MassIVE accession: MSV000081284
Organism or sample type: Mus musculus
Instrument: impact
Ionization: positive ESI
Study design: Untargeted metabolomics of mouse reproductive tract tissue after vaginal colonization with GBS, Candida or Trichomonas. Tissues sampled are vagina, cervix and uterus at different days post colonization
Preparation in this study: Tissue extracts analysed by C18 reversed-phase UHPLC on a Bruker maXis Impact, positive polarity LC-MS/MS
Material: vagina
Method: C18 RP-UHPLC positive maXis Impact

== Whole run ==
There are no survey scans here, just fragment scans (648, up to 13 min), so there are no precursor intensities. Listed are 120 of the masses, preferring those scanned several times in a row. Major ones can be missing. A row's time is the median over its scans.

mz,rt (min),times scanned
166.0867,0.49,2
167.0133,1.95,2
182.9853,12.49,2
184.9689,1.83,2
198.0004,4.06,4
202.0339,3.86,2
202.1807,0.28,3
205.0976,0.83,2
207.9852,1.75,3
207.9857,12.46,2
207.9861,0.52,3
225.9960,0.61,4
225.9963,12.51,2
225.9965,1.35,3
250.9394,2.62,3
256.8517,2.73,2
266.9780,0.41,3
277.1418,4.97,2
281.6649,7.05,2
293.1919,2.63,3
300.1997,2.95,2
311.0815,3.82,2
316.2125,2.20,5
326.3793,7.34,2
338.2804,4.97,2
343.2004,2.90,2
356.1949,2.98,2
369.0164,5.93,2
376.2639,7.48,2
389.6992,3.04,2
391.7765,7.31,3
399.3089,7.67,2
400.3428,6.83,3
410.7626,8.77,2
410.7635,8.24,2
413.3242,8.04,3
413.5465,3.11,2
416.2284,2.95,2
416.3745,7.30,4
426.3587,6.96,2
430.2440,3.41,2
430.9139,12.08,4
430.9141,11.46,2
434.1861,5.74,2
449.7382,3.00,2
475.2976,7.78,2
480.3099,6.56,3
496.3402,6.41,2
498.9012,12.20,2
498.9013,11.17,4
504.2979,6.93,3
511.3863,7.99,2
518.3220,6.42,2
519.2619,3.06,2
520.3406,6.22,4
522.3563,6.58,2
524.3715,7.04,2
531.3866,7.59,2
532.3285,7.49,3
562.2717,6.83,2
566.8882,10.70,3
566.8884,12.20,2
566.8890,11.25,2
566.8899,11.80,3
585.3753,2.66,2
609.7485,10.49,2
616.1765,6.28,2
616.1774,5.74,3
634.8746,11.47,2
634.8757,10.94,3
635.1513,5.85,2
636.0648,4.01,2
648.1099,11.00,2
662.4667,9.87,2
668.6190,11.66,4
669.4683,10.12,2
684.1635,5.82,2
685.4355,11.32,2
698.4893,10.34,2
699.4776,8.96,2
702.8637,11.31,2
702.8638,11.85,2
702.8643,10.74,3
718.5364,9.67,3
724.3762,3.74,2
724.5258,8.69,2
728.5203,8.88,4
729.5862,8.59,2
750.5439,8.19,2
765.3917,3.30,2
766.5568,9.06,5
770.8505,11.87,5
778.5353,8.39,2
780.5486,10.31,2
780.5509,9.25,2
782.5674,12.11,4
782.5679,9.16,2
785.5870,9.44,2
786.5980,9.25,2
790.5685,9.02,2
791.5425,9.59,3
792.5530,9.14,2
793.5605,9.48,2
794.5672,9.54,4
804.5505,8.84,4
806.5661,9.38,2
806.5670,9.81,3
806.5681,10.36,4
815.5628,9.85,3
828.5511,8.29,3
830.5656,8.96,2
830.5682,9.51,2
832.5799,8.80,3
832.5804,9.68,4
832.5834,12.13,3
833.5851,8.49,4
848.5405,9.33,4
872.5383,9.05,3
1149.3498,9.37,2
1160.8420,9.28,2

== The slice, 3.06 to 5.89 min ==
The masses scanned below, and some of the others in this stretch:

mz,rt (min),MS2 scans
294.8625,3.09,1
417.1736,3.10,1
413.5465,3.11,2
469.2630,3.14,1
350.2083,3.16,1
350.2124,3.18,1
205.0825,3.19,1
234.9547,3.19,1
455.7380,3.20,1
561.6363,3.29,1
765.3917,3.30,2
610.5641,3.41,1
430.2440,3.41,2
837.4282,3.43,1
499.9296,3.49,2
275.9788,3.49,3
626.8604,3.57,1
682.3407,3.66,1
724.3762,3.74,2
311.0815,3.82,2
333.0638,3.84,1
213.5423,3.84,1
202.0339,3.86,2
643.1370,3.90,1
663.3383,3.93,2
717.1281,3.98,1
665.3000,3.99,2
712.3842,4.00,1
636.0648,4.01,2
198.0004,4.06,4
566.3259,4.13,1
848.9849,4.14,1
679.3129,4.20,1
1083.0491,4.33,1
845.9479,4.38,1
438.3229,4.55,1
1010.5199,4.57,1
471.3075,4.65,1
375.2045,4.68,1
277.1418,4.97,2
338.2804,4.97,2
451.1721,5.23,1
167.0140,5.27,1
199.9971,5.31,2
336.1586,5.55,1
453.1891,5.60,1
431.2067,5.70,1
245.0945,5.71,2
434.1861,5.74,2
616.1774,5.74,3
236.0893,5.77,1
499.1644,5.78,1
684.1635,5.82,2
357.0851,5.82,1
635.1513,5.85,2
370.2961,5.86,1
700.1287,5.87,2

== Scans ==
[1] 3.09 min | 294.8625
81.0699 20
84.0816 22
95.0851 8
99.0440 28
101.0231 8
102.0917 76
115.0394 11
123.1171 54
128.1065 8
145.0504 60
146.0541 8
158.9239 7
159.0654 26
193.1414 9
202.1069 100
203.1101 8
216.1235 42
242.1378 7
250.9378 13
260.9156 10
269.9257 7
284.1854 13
Small ions: 84.0816 C5H10N+, 81.0699 C6H9+. No formula scored well. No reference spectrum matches.

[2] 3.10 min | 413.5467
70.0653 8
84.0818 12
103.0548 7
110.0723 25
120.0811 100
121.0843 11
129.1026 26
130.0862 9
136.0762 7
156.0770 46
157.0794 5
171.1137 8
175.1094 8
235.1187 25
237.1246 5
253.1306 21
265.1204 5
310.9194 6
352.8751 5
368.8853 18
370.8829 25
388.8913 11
Reads as inorganic or metal-containing ion. A better scan would help confirm this.

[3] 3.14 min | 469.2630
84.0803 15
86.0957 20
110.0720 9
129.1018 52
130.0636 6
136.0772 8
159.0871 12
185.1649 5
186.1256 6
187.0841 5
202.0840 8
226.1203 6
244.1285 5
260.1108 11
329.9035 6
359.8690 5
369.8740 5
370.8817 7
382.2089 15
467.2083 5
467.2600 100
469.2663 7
Small ions: 136.0772 C8H10NO+, 86.0957 C5H12N+, 84.0803 C5H10N+. No formula scored well. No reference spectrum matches.

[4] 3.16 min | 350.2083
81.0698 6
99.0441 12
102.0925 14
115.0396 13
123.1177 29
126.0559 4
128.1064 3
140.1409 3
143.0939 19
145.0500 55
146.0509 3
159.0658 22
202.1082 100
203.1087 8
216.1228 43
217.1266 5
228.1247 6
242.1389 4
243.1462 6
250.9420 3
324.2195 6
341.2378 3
Ion C18H28N3O4+, likely [M+H]+ of C18H27N3O4; structure open. A better scan would help confirm this.
Candidates for C18H27N3O4 [M+H]+, with the chance of each: Leu-Ala-Phe, CC(C)CC(N)C(=O)NC(C)C(=O)NC(Cc1ccccc1)C(=O)O, p=0.06 | Phe-Ala-Ile, CCC(C)C(NC(=O)C(C)NC(=O)C(N)Cc1ccccc1)C(=O)O, p=0.06 | Phe-Ile-Ala, CCC(C)C(NC(=O)C(N)Cc1ccccc1)C(=O)NC(C)C(=O)O, p=0.04 | Ala-Phe-Leu, CC(C)CC(NC(=O)C(Cc1ccccc1)NC(=O)C(C)N)C(=O)O, p=0.04 | Phe-Leu-Ala, CC(C)CC(NC(=O)C(N)Cc1ccccc1)C(=O)NC(C)C(=O)O, p=0.04 | something else, p=0.76

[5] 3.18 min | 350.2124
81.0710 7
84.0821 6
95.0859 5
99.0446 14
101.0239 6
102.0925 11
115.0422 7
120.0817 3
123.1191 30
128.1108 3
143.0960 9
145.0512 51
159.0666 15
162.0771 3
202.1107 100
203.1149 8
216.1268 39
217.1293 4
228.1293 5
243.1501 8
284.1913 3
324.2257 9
Small ions: 102.0925 C5H12NO+, 101.0239 C4H5O3+, 84.0821 C5H10N+, 81.0710 C6H9+. No formula scored well. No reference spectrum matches.

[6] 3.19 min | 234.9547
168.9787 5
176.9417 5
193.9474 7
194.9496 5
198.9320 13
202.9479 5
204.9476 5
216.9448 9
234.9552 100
Reads as inorganic or metal-containing ion.

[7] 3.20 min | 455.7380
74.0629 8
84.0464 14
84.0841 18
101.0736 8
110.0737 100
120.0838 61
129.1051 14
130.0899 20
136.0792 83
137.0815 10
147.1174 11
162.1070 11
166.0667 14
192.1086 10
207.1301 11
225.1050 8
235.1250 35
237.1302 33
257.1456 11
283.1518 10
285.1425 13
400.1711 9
Small ions: 147.1174 C11H15+. No formula scored well. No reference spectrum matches.

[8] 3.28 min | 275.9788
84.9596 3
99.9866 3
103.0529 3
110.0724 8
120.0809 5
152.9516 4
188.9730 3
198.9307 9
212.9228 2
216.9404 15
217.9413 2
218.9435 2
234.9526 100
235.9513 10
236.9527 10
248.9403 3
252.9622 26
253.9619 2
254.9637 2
Reads as inorganic or metal-containing ion.

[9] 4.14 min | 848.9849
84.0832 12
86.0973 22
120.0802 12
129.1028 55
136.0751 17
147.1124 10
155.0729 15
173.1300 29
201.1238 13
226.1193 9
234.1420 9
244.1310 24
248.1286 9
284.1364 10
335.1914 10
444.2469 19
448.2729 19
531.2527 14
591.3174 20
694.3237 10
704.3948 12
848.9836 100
Small ions: 147.1124 C6H15N2O2+, 86.0973 C5H12N+. No formula scored well. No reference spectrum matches.

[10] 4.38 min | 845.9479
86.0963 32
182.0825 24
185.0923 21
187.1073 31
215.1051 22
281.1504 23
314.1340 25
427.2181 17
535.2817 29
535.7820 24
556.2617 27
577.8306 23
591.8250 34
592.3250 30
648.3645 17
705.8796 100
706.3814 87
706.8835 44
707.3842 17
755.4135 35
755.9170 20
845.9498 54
Small ions: 86.0963 C5H12N+. No formula scored well. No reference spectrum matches.

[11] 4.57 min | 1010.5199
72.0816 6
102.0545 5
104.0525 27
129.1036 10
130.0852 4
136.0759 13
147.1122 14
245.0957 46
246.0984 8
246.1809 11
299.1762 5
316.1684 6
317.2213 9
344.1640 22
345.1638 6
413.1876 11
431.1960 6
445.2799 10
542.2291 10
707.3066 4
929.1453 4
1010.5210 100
Small ions: 147.1122 C6H15N2O2+, 129.1036 C6H13N2O+, 102.0545 C4H8NO2+, 72.0816 C4H10N+. No formula scored well. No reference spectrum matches.

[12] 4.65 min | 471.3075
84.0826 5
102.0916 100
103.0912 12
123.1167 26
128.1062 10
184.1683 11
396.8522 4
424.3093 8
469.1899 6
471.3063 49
Assigned product ions: 128.1062 C7H14NO+, 123.1167 C9H15+, 102.0916 C5H12NO+. Ion C24H43N2O7+, likely [M+H]+ of C24H42N2O7; structure open.

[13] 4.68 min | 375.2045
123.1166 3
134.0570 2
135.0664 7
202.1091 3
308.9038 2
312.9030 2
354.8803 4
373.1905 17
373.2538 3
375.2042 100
Ion formula probably C24H27N2O2+. A better scan would help confirm this.

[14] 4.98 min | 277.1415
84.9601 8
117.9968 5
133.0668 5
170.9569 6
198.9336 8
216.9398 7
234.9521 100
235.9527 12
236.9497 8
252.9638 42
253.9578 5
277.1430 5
Reads as inorganic or metal-containing ion.

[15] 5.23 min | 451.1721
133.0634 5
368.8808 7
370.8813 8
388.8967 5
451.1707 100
The ion is C24H28NaO7+. Another ion of the same compound would help confirm this.

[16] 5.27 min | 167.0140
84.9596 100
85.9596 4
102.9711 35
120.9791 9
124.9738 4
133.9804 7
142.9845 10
Reads as inorganic or metal-containing ion.

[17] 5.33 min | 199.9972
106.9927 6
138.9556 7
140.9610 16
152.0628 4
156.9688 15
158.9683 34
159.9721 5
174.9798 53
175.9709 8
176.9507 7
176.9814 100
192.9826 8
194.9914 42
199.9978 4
Reads as inorganic or metal-containing ion.

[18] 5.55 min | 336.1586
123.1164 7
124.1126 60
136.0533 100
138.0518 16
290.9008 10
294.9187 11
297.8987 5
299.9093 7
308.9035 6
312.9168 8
Peaks explained: 136.0533 C5H11ClNO+, 124.1126 C8H14N+, 123.1164 C9H15+. Ion formula probably C15H27ClNO5+.
Candidates for C15H26ClNO5 [M+H]+, with the chance of each: CC1(C)CC(OC(=O)CCC(=O)O)CC(C)(C)N1OCCCl (in silico), p=0.15 | something else, p=0.85

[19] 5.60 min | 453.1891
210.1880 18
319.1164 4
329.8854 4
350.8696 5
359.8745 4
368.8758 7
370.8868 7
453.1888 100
Ion formula probably C24H30NaO7+. A better scan would help confirm this.

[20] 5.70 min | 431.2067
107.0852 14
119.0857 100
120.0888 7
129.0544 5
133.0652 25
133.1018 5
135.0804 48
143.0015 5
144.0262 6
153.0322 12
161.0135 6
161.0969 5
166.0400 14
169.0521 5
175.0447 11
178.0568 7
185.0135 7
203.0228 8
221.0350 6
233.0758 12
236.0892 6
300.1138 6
Fragment formulas: 135.0804 C9H11O+, 119.0857 C9H11+. Ion C24H31O7+, likely [M+H]+ of C24H30O7; structure open.

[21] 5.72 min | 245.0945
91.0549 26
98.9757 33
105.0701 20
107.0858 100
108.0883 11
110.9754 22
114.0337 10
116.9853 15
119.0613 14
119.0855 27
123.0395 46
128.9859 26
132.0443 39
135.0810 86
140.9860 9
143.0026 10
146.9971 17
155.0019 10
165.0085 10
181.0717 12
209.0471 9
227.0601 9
Small ions: 107.0858 C8H11+, 105.0701 C8H9+, 91.0549 C7H7+. No formula scored well. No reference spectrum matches.

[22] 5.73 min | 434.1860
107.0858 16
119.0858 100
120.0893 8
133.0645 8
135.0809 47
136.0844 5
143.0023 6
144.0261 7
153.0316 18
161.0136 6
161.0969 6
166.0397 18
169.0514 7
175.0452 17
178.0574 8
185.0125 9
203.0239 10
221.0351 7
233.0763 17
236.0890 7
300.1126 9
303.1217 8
Small ions: 119.0858 C9H11+, 107.0858 C8H11+. No formula scored well. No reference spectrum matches.

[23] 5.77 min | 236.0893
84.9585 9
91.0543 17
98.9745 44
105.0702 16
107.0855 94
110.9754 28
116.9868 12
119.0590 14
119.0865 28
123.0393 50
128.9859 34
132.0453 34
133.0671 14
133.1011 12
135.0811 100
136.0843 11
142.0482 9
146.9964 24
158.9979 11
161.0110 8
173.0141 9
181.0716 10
Small ions: 105.0702 C8H9+, 91.0543 C7H7+. No formula scored well. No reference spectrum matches.

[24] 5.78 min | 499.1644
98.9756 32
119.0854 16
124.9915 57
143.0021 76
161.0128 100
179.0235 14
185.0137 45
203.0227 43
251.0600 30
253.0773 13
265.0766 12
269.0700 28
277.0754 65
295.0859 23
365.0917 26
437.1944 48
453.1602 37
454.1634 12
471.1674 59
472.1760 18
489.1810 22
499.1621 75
Reads as metal adduct ion.

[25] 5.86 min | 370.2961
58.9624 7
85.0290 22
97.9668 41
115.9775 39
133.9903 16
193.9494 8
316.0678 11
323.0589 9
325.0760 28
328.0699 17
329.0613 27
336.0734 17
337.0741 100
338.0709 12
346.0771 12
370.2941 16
The ion is C21H40NO4+. Some main peaks are unassigned, so the spectrum may be mixed.

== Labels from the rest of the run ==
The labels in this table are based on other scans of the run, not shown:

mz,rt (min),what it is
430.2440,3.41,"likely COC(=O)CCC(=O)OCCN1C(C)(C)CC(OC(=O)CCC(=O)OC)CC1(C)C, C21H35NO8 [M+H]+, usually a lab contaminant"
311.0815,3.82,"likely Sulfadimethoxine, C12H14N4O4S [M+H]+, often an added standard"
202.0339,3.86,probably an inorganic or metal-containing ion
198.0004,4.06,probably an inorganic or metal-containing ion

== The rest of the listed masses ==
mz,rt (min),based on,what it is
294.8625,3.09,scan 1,unlabelled
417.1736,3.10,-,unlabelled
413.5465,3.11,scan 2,probably an inorganic or metal-containing ion
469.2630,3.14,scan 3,unlabelled
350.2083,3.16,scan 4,probably C18H27N3O4 [M+H]+
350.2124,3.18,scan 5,unlabelled
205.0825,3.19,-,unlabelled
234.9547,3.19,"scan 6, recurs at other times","probably an inorganic or metal-containing ion (perhaps background, or a peak's tail)"
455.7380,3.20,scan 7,unlabelled
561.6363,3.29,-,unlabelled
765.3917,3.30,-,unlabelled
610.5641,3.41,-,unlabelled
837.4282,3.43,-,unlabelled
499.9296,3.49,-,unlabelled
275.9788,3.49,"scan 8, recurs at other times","probably an inorganic or metal-containing ion (perhaps background, or a peak's tail)"
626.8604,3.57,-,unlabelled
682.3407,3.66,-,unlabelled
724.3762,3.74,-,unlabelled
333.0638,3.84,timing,"probably [M+Na]+ of the molecule that gives 311.0815 (likely Sulfadimethoxine), often an added standard"
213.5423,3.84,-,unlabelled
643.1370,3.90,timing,"probably [2M+Na]+ of the molecule that gives 311.0815 (likely Sulfadimethoxine), often an added standard"
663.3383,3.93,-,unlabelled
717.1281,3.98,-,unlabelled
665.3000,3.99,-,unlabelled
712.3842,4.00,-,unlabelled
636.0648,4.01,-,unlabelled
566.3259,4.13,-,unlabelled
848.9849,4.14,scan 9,unlabelled
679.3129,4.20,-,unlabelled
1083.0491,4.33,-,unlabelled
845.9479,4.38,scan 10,unlabelled
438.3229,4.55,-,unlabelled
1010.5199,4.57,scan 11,unlabelled
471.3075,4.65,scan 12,probably C24H42N2O7 [M+H]+
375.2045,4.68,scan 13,tentatively C24H27N2O2+
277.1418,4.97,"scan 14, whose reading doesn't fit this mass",unlabelled
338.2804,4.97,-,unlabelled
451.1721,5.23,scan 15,probably C24H28NaO7+
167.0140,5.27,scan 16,probably an inorganic or metal-containing ion
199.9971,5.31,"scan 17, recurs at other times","probably an inorganic or metal-containing ion (perhaps background, or a peak's tail)"
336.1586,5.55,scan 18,tentatively C15H27ClNO5+
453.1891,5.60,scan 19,tentatively C24H30NaO7+
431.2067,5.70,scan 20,probably C24H30O7 [M+H]+
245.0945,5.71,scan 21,unlabelled
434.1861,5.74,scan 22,unlabelled
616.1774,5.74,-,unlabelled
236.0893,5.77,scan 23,unlabelled
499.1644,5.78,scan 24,probably a metal adduct ion
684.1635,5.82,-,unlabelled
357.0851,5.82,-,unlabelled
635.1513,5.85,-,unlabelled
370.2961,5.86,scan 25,probably C21H40NO4+ (the spectrum may be mixed)
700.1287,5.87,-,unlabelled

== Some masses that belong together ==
- At 3.82 min, 3 masses probably come from one molecule, likely Sulfadimethoxine (C12H14N4O4S), often an added standard: 311.0815 [M+H]+, 333.0638 [M+Na]+ and 643.1370 [2M+Na]+.